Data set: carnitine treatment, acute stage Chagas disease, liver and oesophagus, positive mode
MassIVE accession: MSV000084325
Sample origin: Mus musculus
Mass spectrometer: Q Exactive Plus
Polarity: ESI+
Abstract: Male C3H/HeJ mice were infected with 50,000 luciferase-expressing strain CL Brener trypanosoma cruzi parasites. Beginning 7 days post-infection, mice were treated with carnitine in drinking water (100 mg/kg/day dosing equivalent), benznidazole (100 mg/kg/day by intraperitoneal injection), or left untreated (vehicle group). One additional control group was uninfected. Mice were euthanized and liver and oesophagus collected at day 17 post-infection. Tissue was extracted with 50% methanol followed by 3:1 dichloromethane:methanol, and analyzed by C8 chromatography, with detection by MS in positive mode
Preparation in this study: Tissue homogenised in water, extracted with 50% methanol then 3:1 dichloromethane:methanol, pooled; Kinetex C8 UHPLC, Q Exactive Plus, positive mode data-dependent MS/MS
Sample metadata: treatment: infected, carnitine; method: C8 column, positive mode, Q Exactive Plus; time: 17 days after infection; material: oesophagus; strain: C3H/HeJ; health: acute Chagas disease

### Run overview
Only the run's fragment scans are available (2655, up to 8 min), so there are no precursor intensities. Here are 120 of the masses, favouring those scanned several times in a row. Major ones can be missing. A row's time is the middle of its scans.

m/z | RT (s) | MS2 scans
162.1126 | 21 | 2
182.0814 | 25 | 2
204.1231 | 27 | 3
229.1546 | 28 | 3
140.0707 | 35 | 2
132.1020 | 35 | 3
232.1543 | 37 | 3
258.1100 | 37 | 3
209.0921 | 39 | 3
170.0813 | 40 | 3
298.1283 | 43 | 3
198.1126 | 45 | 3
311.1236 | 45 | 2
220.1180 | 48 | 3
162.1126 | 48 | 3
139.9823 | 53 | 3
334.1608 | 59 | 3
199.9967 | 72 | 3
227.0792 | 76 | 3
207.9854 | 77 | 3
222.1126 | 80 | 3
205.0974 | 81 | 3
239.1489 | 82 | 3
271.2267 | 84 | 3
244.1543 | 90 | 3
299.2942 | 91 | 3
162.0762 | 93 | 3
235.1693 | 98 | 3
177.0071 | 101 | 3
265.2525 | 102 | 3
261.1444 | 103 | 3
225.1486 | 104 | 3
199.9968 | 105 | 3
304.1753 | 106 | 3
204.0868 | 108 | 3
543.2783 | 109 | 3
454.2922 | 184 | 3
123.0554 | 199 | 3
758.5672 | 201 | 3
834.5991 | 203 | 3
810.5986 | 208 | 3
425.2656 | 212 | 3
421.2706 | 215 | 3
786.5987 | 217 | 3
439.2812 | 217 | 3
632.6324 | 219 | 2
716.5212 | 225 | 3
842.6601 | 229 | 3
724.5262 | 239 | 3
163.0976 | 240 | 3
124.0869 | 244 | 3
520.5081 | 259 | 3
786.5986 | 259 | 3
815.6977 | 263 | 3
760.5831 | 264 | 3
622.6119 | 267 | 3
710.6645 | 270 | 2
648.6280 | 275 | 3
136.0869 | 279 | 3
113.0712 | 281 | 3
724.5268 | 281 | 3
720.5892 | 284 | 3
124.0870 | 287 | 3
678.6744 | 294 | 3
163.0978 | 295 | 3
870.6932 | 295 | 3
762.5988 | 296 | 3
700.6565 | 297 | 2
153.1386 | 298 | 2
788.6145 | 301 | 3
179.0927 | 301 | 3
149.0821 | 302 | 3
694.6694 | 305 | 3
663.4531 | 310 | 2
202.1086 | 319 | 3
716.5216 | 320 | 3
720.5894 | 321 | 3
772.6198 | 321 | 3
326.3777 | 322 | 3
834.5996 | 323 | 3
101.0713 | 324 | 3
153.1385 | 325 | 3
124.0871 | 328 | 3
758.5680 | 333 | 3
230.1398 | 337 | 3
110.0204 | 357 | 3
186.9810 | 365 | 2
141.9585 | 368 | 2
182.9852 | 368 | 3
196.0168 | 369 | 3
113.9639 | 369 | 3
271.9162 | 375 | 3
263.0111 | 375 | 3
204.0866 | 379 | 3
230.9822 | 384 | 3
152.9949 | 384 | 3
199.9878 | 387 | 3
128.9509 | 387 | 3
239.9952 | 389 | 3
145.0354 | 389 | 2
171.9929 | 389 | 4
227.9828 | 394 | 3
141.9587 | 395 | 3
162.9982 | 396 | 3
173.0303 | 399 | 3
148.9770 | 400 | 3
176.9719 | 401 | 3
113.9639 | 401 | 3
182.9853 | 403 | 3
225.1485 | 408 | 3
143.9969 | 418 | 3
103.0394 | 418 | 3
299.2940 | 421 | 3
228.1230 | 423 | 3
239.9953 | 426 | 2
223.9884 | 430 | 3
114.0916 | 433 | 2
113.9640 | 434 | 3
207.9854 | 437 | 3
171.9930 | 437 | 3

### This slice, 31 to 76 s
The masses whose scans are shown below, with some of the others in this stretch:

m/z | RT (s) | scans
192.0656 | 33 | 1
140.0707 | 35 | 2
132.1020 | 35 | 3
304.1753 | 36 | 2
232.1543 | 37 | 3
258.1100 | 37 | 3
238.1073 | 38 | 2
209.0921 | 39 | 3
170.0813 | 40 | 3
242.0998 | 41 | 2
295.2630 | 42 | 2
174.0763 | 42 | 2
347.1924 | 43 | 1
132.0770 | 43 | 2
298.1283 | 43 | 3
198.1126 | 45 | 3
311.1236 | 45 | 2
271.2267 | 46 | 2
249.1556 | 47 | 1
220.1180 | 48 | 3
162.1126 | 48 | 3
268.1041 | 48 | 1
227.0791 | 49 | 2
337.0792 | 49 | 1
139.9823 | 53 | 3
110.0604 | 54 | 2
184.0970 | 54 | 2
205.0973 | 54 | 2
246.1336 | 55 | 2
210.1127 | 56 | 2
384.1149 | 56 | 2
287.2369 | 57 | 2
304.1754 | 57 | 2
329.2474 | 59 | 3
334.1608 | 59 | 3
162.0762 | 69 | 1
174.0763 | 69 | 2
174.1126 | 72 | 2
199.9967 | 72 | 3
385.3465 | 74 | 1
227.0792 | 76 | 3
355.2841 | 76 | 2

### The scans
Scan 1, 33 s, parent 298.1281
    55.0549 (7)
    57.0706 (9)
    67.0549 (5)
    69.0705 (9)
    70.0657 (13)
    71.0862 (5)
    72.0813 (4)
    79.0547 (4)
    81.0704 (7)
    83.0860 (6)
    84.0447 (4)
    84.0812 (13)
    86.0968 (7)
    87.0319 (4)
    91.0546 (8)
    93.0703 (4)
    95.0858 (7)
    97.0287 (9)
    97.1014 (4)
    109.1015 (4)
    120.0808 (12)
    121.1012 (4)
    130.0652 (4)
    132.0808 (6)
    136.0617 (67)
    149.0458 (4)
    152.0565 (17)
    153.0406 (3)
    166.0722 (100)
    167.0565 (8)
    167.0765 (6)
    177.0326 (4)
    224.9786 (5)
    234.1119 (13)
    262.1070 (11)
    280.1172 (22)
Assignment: Likely formula C14H19NO6 ([M+H]+, ion C14H20NO6+). This scan alone may not settle the call. (p = 0.90).
Peak formulas, by exact mass:
- 280.1172 = C14H18NO5+ (loss of H2O)
- 262.1070 = C14H16NO4+ (loss of 2 H2O)
- 234.1119 = C13H16NO3+ (loss of CH2O2 + H2O)
- 166.0722 = C5H12NO5+ (loss of C9H8O)
- 152.0565 = C4H10NO5+ (loss of C10H10O)
- 132.0808 = C9H10N+ (loss of C5H10O6)
- 120.0808 = C8H10N+ (loss of C6H10O6)
- 97.1014 = C7H13+
- 97.0287 = C5H5O2+
- 95.0858 = C7H11+
- 91.0546 = C7H7+
- 86.0968 = C5H12N+
- 84.0812 = C5H10N+
- 84.0447 = C4H6NO+
- 83.0860 = C6H11+
- 81.0704 = C6H9+
- 71.0862 = C5H11+
- 70.0657 = C4H8N+
- 69.0705 = C5H9+
- 67.0549 = C5H7+
- 57.0706 = C4H9+
- 55.0549 = C4H7+
Chance of each structure for C14H19NO6 [M+H]+:
- O=C(O)C(Cc1ccccc1)NCC(=O)C(O)C(O)CO, p=16%
- O=C(O)C(Cc1ccccc1)NCC1(O)OCC(O)C1O, p=12%
- not listed, p=72%

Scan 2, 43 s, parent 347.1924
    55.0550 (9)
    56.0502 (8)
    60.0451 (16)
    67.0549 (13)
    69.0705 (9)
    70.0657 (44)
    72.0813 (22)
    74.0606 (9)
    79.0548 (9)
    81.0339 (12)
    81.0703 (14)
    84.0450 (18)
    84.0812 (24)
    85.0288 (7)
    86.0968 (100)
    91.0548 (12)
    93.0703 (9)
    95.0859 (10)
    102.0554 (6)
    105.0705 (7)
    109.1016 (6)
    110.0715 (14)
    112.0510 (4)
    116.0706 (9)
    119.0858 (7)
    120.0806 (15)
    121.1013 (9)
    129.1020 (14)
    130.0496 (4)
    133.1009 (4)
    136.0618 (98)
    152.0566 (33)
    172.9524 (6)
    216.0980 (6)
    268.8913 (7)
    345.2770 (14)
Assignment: Likely formula C14H26N4O6 ([M+H]+, ion C14H27N4O6+). (p = 0.86).
Peak formulas, by exact mass:
- 216.0980 = C8H14N3O4+ (loss of C6H13NO2)
- 152.0566 = C4H10NO5+ (loss of C10H17N3O)
- 129.1020 = C6H13N2O+
- 121.1013 = C9H13+
- 120.0806 = C8H10N+
- 119.0858 = C9H11+
- 116.0706 = C5H10NO2+
- 110.0715 = C5H8N3+
- 109.1016 = C8H13+
- 105.0705 = C8H9+
- 102.0554 = C4H8NO2+
- 95.0859 = C7H11+
- 93.0703 = C7H9+
- 91.0548 = C7H7+
- 86.0968 = C5H12N+
- 85.0288 = C4H5O2+
- 84.0812 = C5H10N+
- 84.0450 = C4H6NO+
- 81.0703 = C6H9+
- 81.0339 = C5H5O+
- 79.0548 = C6H7+
- 74.0606 = C3H8NO+
- 72.0813 = C4H10N+
- 70.0657 = C4H8N+
- 69.0705 = C5H9+
- 67.0549 = C5H7+
- 60.0451 = C2H6NO+
- 56.0502 = C3H6N+
- 55.0550 = C4H7+

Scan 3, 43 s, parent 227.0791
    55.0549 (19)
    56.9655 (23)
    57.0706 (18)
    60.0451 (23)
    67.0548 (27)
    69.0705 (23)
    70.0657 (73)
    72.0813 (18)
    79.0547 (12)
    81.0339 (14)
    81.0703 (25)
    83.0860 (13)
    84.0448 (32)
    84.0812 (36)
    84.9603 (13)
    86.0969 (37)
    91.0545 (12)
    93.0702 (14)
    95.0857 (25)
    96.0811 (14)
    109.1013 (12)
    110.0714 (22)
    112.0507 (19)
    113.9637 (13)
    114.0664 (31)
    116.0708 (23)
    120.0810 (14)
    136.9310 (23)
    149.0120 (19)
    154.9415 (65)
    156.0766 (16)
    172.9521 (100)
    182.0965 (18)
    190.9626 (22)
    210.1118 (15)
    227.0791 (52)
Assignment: Likely formula C8H16N2O3 ([M+K]+, ion C8H16KN2O3+). (p = 0.83). Class: Carboxylic acids and derivatives. This ion alone may not settle the call.
Peak formulas, by exact mass:
- 227.0791 = C8H16KN2O3+ (precursor)
- 149.0120 = C5H6KN2O+
- 120.0810 = C8H10N+
- 116.0708 = C5H10NO2+ (loss of C3H6KNO)
- 109.1013 = C8H13+ (loss of H3KN2O3)
- 96.0811 = C6H10N+ (loss of C2H6KNO3)
- 95.0857 = C7H11+ (loss of CH5KN2O3)
- 93.0702 = C7H9+
- 91.0545 = C7H7+
- 86.0969 = C5H12N+ (loss of C3H4KNO3)
- 84.0812 = C5H10N+ (loss of C3H6KNO3)
- 84.0448 = C4H6NO+ (loss of C4H10KNO2)
- 83.0860 = C6H11+ (loss of C2H5KN2O3)
- 81.0703 = C6H9+ (loss of C2H7KN2O3)
- 81.0339 = C5H5O+
- 79.0547 = C6H7+
- 72.0813 = C4H10N+ (loss of C4H6KNO3)
- 70.0657 = C4H8N+ (loss of C4H8KNO3)
- 69.0705 = C5H9+ (loss of C3H7KN2O3)
- 67.0548 = C5H7+ (loss of C3H9KN2O3)
- 60.0451 = C2H6NO+ (loss of C6H10KNO2)
- 57.0706 = C4H9+ (loss of C4H7KN2O3)
- 55.0549 = C4H7+ (loss of C4H9KN2O3)

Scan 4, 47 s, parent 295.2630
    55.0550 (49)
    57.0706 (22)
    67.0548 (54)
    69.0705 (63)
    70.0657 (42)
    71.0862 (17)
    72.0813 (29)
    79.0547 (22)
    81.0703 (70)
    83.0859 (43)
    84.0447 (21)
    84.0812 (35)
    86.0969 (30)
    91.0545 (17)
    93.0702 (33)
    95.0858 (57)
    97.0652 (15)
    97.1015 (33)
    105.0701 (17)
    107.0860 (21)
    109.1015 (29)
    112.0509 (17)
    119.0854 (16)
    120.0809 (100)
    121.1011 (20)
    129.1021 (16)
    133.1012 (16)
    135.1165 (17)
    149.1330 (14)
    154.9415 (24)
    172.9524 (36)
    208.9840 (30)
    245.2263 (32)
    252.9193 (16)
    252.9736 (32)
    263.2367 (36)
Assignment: Neutral losses: CH4O to 263.2367. Low-mass fragments fit 149.1330 C11H17+, 135.1165 C10H15+, 121.1011 C9H13+, 109.1015 C8H13+, 107.0860 C8H11+, 97.1015 C7H13+, 97.0652 C6H9O+, 95.0858 C7H11+, 93.0702 C7H9+, 91.0545 C7H7+, 86.0969 C5H12N+, 84.0812 C5H10N+, 84.0447 C4H6NO+, 83.0859 C6H11+, 81.0703 C6H9+, 79.0547 C6H7+, 72.0813 C4H10N+, 71.0862 C5H11+, 70.0657 C4H8N+, 69.0705 C5H9+, 67.0548 C5H7+, 57.0706 C4H9+, 55.0550 C4H7+.

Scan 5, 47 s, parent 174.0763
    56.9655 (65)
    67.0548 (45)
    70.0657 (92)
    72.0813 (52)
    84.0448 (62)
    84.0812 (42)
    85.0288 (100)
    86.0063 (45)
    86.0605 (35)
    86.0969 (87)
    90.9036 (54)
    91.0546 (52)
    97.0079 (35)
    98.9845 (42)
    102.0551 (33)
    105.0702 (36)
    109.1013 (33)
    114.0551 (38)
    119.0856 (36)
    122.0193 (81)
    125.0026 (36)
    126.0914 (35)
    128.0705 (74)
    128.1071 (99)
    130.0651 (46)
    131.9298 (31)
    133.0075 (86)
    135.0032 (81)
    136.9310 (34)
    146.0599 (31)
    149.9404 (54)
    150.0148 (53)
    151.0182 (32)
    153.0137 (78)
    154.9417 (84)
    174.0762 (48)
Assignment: Ion formula C7H12NO4+; adduct and structure open. This scan alone may not settle the call.

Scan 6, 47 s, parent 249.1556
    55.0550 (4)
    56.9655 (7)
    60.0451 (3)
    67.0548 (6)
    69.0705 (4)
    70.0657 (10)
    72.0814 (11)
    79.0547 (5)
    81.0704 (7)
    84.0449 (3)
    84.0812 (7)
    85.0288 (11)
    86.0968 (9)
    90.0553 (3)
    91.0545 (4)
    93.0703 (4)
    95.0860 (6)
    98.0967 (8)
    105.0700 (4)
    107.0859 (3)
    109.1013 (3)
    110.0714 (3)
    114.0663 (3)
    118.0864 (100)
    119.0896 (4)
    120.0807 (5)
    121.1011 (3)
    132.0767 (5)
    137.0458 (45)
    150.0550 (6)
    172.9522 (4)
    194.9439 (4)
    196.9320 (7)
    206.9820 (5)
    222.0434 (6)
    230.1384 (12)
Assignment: Low-mass fragments fit 118.0864 C5H12NO2+, 86.0968 C5H12N+, 84.0812 C5H10N+, 72.0814 C4H10N+, 70.0657 C4H8N+.

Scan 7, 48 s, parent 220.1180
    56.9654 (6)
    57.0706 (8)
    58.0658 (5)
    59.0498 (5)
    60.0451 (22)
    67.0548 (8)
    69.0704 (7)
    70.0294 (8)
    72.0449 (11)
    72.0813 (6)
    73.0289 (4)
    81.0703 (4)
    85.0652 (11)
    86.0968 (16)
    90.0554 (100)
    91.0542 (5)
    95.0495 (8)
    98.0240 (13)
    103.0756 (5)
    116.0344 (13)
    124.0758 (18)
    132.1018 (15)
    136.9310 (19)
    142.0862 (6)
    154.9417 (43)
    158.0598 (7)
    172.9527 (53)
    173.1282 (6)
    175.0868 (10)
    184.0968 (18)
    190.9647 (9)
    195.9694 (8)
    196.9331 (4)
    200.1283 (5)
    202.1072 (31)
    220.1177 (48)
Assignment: [M+H]+ of C9H17NO5, probably pantothenic acid, CC(C)(CO)C(O)C(=O)NCCC(=O)O. (p = 0.84).
Peak formulas, by exact mass:
- 220.1177 = C9H18NO5+ (precursor)
- 202.1072 = C9H16NO4+ (loss of H2O)
- 184.0968 = C9H14NO3+ (loss of 2 H2O)
- 142.0862 = C7H12NO2+ (loss of C2H6O3)
- 132.1018 = C6H14NO2+ (loss of C3H4O3)
- 124.0758 = C7H10NO+
- 116.0344 = C4H6NO3+ (*C(=O)NCCC(=O)O)
- 103.0756 = C5H11O2+ (*C(O)C(C)(C)CO)
- 98.0240 = C4H4NO2+
- 95.0495 = C6H7O+
- 91.0542 = C7H7+
- 90.0554 = C3H8NO2+ (loss of C6H10O3)
- 86.0968 = C5H12N+ (loss of C4H6O5)
- 85.0652 = C5H9O+ (loss of C4H9NO4)
- 73.0289 = C3H5O2+ (loss of C6H13NO3)
- 72.0813 = C4H10N+ (loss of C5H8O5)
- 72.0449 = C3H6NO+ (loss of C6H12O4)
- 70.0294 = C3H4NO+ (loss of C6H14O4)
- 69.0704 = C5H9+ (loss of C4H9NO5)
- 67.0548 = C5H7+ (loss of C4H11NO5)
- 60.0451 = C2H6NO+ (loss of C7H12O4)
- 59.0498 = C3H7O+ (loss of C6H11NO4)
- 58.0658 = C3H8N+ (loss of C6H10O5)
- 57.0706 = C4H9+ (loss of C5H9NO5)
Chance of each structure for C9H17NO5 [M+H]+:
- pantothenic acid, CC(C)(CO)C(O)C(=O)NCCC(=O)O, p=84%
- not listed, p=16%

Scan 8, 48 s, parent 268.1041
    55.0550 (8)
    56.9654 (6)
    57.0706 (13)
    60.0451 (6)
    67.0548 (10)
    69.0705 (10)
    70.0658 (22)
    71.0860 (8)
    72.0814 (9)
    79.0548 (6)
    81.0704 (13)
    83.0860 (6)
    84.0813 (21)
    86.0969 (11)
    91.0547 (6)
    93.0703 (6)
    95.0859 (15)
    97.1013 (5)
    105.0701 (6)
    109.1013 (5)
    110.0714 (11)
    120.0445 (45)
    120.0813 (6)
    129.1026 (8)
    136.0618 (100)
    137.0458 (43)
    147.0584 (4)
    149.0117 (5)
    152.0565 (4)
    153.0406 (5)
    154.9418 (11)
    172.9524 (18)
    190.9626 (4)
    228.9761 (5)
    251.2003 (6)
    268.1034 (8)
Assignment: [M+H]+ of C10H13N5O4; probably Adenosine, Nc1ncnc2c1ncn2C1OC(CO)C(O)C1O or a near isomer. This scan alone may not settle the call. (p = 0.76).
Peak formulas, by exact mass:
- 268.1034 = C10H14N5O4+ (precursor)
- 153.0406 = C5H5N4O2+ (loss of C5H9NO2)
- 152.0565 = C5H6N5O+ (loss of C5H8O3)
- 137.0458 = C5H5N4O+ (loss of C5H9NO3)
- 136.0618 = C5H6N5+ (loss of C5H8O4)
- 120.0813 = C8H10N+ (loss of C2H4N4O4)
- 120.0445 = C7H6NO+ (loss of C3H8N4O3)
- 110.0714 = C5H8N3+ (loss of C5H6N2O4)
- 97.1013 = C7H13+ (loss of C3HN5O4)
- 95.0859 = C7H11+ (loss of C3H3N5O4)
- 93.0703 = C7H9+ (loss of C3H5N5O4)
- 91.0547 = C7H7+ (loss of C3H7N5O4)
- 84.0813 = C5H10N+ (loss of C5H4N4O4)
- 83.0860 = C6H11+ (loss of C4H3N5O4)
- 81.0704 = C6H9+ (loss of C4H5N5O4)
- 79.0548 = C6H7+ (loss of C4H7N5O4)
- 72.0814 = C4H10N+ (loss of C6H4N4O4)
- 71.0860 = C5H11+ (loss of C5H3N5O4)
- 70.0658 = C4H8N+ (loss of C6H6N4O4)
- 69.0705 = C5H9+ (loss of C5H5N5O4)
- 67.0548 = C5H7+
- 60.0451 = C2H6NO+
- 57.0706 = C4H9+
- 55.0550 = C4H7+
Chance of each structure for C10H13N5O4 [M+H]+:
- Adenosine, Nc1ncnc2c1ncn2C1OC(CO)C(O)C1O, p=43%
- not listed, p=57%

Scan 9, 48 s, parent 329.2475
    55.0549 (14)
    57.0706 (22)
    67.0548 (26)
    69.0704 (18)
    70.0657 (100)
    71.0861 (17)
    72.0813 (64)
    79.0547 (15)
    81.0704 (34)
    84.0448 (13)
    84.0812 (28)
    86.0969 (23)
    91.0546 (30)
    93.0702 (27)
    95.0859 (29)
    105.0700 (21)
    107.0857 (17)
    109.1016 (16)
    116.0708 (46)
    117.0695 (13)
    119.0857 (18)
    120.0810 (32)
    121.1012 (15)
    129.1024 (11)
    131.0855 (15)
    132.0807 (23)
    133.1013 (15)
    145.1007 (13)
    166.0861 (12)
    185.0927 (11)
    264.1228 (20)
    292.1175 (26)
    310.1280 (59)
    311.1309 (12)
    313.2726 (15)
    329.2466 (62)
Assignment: Low-mass fragments fit 145.1007 C11H13+, 133.1013 C10H13+, 131.0855 C10H11+, 129.1024 C6H13N2O+, 121.1012 C9H13+, 120.0810 C8H10N+, 119.0857 C9H11+, 117.0695 C9H9+, 116.0708 C5H10NO2+, 109.1016 C8H13+, 107.0857 C8H11+, 105.0700 C8H9+, 95.0859 C7H11+, 93.0702 C7H9+, 91.0546 C7H7+, 86.0969 C5H12N+, 84.0812 C5H10N+, 84.0448 C4H6NO+, 81.0704 C6H9+, 79.0547 C6H7+, 72.0813 C4H10N+, 71.0861 C5H11+, 70.0657 C4H8N+, 69.0704 C5H9+, 67.0548 C5H7+, 57.0706 C4H9+, 55.0549 C4H7+.

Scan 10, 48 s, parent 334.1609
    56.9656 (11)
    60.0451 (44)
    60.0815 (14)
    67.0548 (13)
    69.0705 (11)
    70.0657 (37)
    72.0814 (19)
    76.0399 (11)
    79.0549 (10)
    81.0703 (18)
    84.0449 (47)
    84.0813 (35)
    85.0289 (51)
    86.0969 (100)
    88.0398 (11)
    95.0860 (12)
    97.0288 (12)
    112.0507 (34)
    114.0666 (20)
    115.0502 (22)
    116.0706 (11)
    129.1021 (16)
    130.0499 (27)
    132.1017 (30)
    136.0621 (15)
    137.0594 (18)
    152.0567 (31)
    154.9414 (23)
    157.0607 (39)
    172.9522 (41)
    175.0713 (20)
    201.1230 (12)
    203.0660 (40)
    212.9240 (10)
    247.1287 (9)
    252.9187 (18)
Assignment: Likely formula C13H23N3O7 ([M+H]+, ion C13H24N3O7+). (p = 0.97). Class: Polypeptides.
Peak formulas, by exact mass:
- 247.1287 = C10H19N2O5+ (loss of C3H5NO2)
- 203.0660 = C7H11N2O5+ (loss of C6H13NO2)
- 201.1230 = C9H17N2O3+ (loss of C4H7NO4)
- 175.0713 = C6H11N2O4+ (loss of C7H13NO3)
- 157.0607 = C6H9N2O3+ (loss of C7H15NO4)
- 137.0594 = C8H9O2+ (loss of C5H15N3O5)
- 132.1017 = C6H14NO2+
- 130.0499 = C5H8NO3+
- 129.1021 = C6H13N2O+
- 116.0706 = C5H10NO2+
- 115.0502 = C4H7N2O2+
- 114.0666 = C4H8N3O+
- 112.0507 = C4H6N3O+
- 97.0288 = C5H5O2+
- 95.0860 = C7H11+
- 88.0398 = C3H6NO2+
- 86.0969 = C5H12N+
- 85.0289 = C4H5O2+
- 84.0813 = C5H10N+
- 84.0449 = C4H6NO+
- 81.0703 = C6H9+
- 79.0549 = C6H7+
- 76.0399 = C2H6NO2+
- 72.0814 = C4H10N+
- 70.0657 = C4H8N+
- 69.0705 = C5H9+
- 67.0548 = C5H7+
- 60.0815 = C3H10N+
- 60.0451 = C2H6NO+
Chance of each structure for C13H23N3O7 [M+H]+:
- Ser-Asp-Ile, CCC(C)C(NC(=O)C(CC(=O)O)NC(=O)C(N)CO)C(=O)O, p=28%
- Ser-Asp-Leu, CC(C)CC(NC(=O)C(CC(=O)O)NC(=O)C(N)CO)C(=O)O, p=4%
- not listed, p=68%

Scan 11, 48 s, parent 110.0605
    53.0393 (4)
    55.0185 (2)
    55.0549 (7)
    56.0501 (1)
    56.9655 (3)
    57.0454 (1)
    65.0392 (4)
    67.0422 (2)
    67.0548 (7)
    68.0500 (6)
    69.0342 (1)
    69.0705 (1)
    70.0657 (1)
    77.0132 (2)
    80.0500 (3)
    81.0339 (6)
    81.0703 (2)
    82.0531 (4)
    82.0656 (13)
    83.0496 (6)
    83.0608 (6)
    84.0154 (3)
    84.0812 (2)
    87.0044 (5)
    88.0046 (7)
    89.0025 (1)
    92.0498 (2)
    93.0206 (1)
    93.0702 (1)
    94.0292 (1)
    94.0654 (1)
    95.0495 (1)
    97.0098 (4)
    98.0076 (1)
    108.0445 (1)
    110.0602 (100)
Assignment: Best ion formula, uncertain: C6H8NO+. This scan alone may not settle the call. (p = 0.88).
Peak formulas, by exact mass:
- 110.0602 = C6H8NO+ (precursor)
- 94.0292 = C5H4NO+ (loss of CH4)
- 92.0498 = C6H6N+ (loss of H2O)
- 83.0496 = C5H7O+ (loss of HCN)
- 82.0656 = C5H8N+ (loss of CO)
- 81.0339 = C5H5O+ (loss of CH3N)
- 80.0500 = C5H6N+ (loss of CH2O)
- 69.0342 = C4H5O+ (loss of C2H3N)
- 68.0500 = C4H6N+ (loss of C2H2O)
- 67.0548 = C5H7+ (loss of HNCO)
- 65.0392 = C5H5+ (loss of CH3NO)
- 56.0501 = C3H6N+ (loss of C3H2O)
- 55.0549 = C4H7+ (loss of C2HNO)
- 55.0185 = C3H3O+ (loss of C3H5N)
- 53.0393 = C4H5+ (loss of C2H3NO)

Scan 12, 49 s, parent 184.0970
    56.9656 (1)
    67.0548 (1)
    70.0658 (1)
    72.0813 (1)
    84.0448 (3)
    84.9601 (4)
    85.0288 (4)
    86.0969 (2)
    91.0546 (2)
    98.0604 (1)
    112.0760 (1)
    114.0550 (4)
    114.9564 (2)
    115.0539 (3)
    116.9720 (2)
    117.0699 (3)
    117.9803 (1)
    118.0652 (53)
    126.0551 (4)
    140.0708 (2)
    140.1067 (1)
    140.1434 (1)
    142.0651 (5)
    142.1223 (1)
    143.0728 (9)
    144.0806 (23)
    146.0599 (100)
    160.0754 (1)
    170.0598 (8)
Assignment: Best ion formula, uncertain: C9H14NO3+. Possibly formed in the source.

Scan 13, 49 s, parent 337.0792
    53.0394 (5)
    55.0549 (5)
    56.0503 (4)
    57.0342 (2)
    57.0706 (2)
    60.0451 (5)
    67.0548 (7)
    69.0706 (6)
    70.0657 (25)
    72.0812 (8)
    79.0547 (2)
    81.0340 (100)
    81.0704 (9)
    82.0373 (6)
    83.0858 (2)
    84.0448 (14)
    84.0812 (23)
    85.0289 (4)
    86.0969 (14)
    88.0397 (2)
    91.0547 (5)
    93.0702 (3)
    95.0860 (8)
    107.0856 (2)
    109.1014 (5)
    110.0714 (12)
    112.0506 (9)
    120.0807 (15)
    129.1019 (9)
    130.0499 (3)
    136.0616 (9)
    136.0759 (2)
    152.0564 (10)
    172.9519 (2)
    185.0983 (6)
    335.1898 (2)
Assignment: Low-mass fragments fit 120.0807 C8H10N+, 112.0506 C4H6N3O+, 110.0714 C5H8N3+, 109.1014 C8H13+, 95.0860 C7H11+, 91.0547 C7H7+, 86.0969 C5H12N+, 84.0812 C5H10N+, 84.0448 C4H6NO+, 81.0704 C6H9+, 81.0340 C5H5O+, 72.0812 C4H10N+, 70.0657 C4H8N+, 69.0706 C5H9+, 67.0548 C5H7+, 60.0451 C2H6NO+, 55.0549 C4H7+, 53.0394 C4H5+.

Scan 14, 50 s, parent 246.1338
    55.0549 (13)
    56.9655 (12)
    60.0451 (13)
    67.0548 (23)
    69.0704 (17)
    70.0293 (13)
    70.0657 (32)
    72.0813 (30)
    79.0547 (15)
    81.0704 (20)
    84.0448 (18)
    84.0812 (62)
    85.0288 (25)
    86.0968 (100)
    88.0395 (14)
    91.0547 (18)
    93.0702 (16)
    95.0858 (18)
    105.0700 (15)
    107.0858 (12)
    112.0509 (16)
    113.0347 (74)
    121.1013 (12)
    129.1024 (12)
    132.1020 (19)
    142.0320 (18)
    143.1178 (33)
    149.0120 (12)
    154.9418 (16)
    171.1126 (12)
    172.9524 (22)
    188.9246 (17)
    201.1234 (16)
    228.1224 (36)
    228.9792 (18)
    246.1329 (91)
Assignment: Best ion formula, uncertain: C11H20NO5+. This ion alone may not settle the call. (p = 0.78).
Peak formulas, by exact mass:
- 246.1329 = C11H20NO5+ (precursor)
- 228.1224 = C11H18NO4+ (loss of H2O)
- 132.1020 = C6H14NO2+ (loss of C5H6O3)
- 121.1013 = C9H13+ (loss of C2H7NO5)
- 107.0858 = C8H11+ (loss of C3H9NO5)
- 105.0700 = C8H9+
- 95.0858 = C7H11+ (loss of C4H9NO5)
- 93.0702 = C7H9+ (loss of C4H11NO5)
- 91.0547 = C7H7+
- 88.0395 = C3H6NO2+ (loss of C8H14O3)
- 86.0968 = C5H12N+ (loss of C6H8O5)
- 85.0288 = C4H5O2+ (loss of C7H15NO3)
- 84.0812 = C5H10N+ (loss of C6H10O5)
- 84.0448 = C4H6NO+ (loss of C7H14O4)
- 81.0704 = C6H9+ (loss of C5H11NO5)
- 79.0547 = C6H7+ (loss of C5H13NO5)
- 72.0813 = C4H10N+ (loss of C7H10O5)
- 70.0657 = C4H8N+ (loss of C7H12O5)
- 70.0293 = C3H4NO+ (loss of C8H16O4)
- 69.0704 = C5H9+ (loss of C6H11NO5)
- 67.0548 = C5H7+ (loss of C6H13NO5)
- 60.0451 = C2H6NO+ (loss of C9H14O4)
- 55.0549 = C4H7+ (loss of C7H13NO5)

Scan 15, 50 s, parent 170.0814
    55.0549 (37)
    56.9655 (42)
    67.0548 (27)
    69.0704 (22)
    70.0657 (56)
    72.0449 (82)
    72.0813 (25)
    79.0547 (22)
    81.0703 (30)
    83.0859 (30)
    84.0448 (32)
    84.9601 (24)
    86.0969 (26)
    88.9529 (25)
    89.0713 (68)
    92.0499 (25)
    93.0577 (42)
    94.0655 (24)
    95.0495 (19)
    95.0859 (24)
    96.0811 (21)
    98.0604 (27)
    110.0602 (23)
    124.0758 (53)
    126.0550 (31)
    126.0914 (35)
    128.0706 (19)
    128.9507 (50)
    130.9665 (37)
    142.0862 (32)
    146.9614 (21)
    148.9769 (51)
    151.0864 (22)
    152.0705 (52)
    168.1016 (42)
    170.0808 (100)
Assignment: Best ion formula, uncertain: C8H12NO3+. (p = 0.82).
Peak formulas, by exact mass:
- 170.0808 = C8H12NO3+ (precursor)
- 152.0705 = C8H10NO2+ (loss of H2O)
- 142.0862 = C7H12NO2+ (loss of CO)
- 128.0706 = C6H10NO2+ (loss of C2H2O)
- 126.0914 = C7H12NO+ (loss of CO2)
- 126.0550 = C6H8NO2+ (loss of C2H4O)
- 124.0758 = C7H10NO+ (loss of CH2O2)
- 110.0602 = C6H8NO+ (loss of C2H4O2)
- 98.0604 = C5H8NO+ (loss of C3H4O2)
- 96.0811 = C6H10N+ (loss of C2H2O3)
- 95.0859 = C7H11+ (loss of CHNO3)
- 95.0495 = C6H7O+ (loss of C2H5NO2)
- 94.0655 = C6H8N+ (loss of C2H4O3)
- 93.0577 = C6H7N+•
- 92.0499 = C6H6N+ (loss of C2H6O3)
- 86.0969 = C5H12N+ (loss of C3O3)
- 84.0448 = C4H6NO+ (loss of C4H6O2)
- 83.0859 = C6H11+ (loss of C2HNO3)
- 81.0703 = C6H9+ (loss of C2H3NO3)
- 79.0547 = C6H7+ (loss of C2H5NO3)
- 72.0813 = C4H10N+ (loss of C4H2O3)
- 72.0449 = C3H6NO+ (loss of C5H6O2)
- 70.0657 = C4H8N+ (loss of C4H4O3)
- 69.0704 = C5H9+ (loss of C3H3NO3)
- 67.0548 = C5H7+ (loss of C3H5NO3)
- 55.0549 = C4H7+ (loss of C4H5NO3)

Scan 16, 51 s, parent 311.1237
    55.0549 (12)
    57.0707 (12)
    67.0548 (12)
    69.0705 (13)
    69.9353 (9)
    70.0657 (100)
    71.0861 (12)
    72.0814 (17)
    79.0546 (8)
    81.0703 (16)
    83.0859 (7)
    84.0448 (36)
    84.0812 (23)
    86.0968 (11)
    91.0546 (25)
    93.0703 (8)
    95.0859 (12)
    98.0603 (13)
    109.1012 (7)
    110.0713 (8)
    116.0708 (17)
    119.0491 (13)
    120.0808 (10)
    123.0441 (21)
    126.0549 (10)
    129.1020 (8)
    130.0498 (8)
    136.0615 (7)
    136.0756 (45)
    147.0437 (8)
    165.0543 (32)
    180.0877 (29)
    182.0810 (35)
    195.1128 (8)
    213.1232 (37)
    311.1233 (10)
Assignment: Best ion formula, uncertain: C14H19N2O6+. (p = 0.72).
Peak formulas, by exact mass:
- 311.1233 = C14H19N2O6+ (precursor)
- 213.1232 = C10H17N2O3+ (loss of C4H2O3)
- 195.1128 = C10H15N2O2+ (loss of C4H4O4)
- 182.0810 = C9H12NO3+ (loss of C5H7NO3)
- 180.0877 = C6H14NO5+ (loss of C8H5NO)
- 165.0543 = C9H9O3+ (loss of C5H10N2O3)
- 147.0437 = C9H7O2+ (loss of C5H12N2O4)
- 136.0756 = C8H10NO+ (loss of C6H9NO5)
- 136.0615 = C4H10NO4+ (loss of C10H9NO2)
- 130.0498 = C5H8NO3+ (loss of C9H11NO3)
- 129.1020 = C6H13N2O+ (loss of C8H6O5)
- 126.0549 = C6H8NO2+ (loss of C8H11NO4)
- 123.0441 = C7H7O2+ (loss of C7H12N2O4)
- 120.0808 = C8H10N+ (loss of C6H9NO6)
- 119.0491 = C8H7O+ (loss of C6H12N2O5)
- 116.0708 = C5H10NO2+ (loss of C9H9NO4)
- 109.1012 = C8H13+
- 98.0603 = C5H8NO+
- 95.0859 = C7H11+
- 93.0703 = C7H9+
- 91.0546 = C7H7+
- 86.0968 = C5H12N+
- 84.0812 = C5H10N+
- 84.0448 = C4H6NO+
- 83.0859 = C6H11+
- 81.0703 = C6H9+
- 79.0546 = C6H7+
- 72.0814 = C4H10N+
- 71.0861 = C5H11+
- 70.0657 = C4H8N+
- 69.0705 = C5H9+
- 67.0548 = C5H7+
- 57.0707 = C4H9+
- 55.0549 = C4H7+
Chance of each structure for C14H18N2O6 [M+H]+:
- Glutamyltyrosine, NC(CCC(=O)NC(Cc1ccc(O)cc1)C(=O)O)C(=O)O, p=25%
- alpha-Glutamyl-Tyrosine, NC(CCC(=O)O)C(=O)NC(Cc1ccc(O)cc1)C(=O)O, p=6%
- not listed, p=69%

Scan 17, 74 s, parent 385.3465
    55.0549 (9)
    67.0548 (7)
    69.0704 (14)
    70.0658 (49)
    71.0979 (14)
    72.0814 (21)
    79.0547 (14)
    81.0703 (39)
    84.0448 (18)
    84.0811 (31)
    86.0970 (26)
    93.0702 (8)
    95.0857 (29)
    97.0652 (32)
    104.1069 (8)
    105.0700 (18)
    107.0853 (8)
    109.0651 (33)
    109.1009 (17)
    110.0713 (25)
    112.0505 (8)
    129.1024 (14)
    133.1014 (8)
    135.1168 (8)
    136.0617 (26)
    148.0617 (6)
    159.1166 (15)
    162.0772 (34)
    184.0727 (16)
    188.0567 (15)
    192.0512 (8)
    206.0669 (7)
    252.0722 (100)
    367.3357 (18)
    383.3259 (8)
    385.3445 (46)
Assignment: Low-mass fragments fit 159.1166 C12H15+, 135.1168 C10H15+, 133.1014 C10H13+, 129.1024 C6H13N2O+, 112.0505 C4H6N3O+, 110.0713 C5H8N3+, 109.1009 C8H13+, 109.0651 C7H9O+, 107.0853 C8H11+, 105.0700 C8H9+, 104.1069 C5H14NO+, 97.0652 C6H9O+, 95.0857 C7H11+, 93.0702 C7H9+, 86.0970 C5H12N+, 84.0811 C5H10N+, 84.0448 C4H6NO+, 81.0703 C6H9+, 79.0547 C6H7+, 72.0814 C4H10N+, 70.0658 C4H8N+, 69.0704 C5H9+, 67.0548 C5H7+, 55.0549 C4H7+.

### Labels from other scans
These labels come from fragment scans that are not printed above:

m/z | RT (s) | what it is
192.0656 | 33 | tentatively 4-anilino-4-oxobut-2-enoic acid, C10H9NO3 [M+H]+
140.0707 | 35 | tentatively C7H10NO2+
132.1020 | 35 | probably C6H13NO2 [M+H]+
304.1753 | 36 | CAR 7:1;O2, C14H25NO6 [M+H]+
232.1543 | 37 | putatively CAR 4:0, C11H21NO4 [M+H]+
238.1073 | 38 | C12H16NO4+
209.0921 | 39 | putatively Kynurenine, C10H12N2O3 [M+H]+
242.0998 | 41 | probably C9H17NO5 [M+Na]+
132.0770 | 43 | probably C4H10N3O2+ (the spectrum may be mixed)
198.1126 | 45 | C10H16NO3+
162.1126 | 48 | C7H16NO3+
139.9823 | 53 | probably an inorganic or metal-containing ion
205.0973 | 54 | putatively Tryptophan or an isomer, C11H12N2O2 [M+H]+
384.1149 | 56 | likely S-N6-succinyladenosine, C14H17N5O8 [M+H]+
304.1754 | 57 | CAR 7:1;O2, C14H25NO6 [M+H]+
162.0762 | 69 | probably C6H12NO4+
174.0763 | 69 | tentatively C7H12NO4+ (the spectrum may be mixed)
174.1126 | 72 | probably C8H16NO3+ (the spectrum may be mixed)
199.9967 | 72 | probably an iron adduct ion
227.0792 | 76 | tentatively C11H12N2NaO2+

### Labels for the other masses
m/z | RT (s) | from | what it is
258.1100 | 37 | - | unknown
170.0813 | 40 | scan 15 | tentatively C8H12NO3+
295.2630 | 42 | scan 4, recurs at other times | unknown (perhaps background, or a peak's tail)
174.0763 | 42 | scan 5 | probably C7H12NO4+
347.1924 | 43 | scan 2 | probably C14H26N4O6 [M+H]+
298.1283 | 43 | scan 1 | probably C14H19NO6 [M+H]+
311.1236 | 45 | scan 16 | tentatively C14H19N2O6+
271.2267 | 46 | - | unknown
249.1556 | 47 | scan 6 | unknown
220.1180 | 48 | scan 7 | likely pantothenic acid, C9H17NO5 [M+H]+
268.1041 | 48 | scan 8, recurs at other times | likely Adenosine or an isomer, C10H13N5O4 [M+H]+ (perhaps background, or a peak's tail)
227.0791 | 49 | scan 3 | probably C8H16N2O3 [M+K]+
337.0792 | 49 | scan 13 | unknown
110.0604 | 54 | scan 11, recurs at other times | tentatively C6H8NO+ (perhaps background, or a peak's tail)
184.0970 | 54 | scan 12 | tentatively C9H14NO3+
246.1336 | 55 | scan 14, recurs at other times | tentatively C11H20NO5+ (perhaps background, or a peak's tail)
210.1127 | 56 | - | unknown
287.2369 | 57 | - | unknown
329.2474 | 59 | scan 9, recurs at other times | unknown (perhaps background, or a peak's tail)
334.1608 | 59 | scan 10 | probably C13H23N3O7 [M+H]+
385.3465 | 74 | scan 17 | unknown
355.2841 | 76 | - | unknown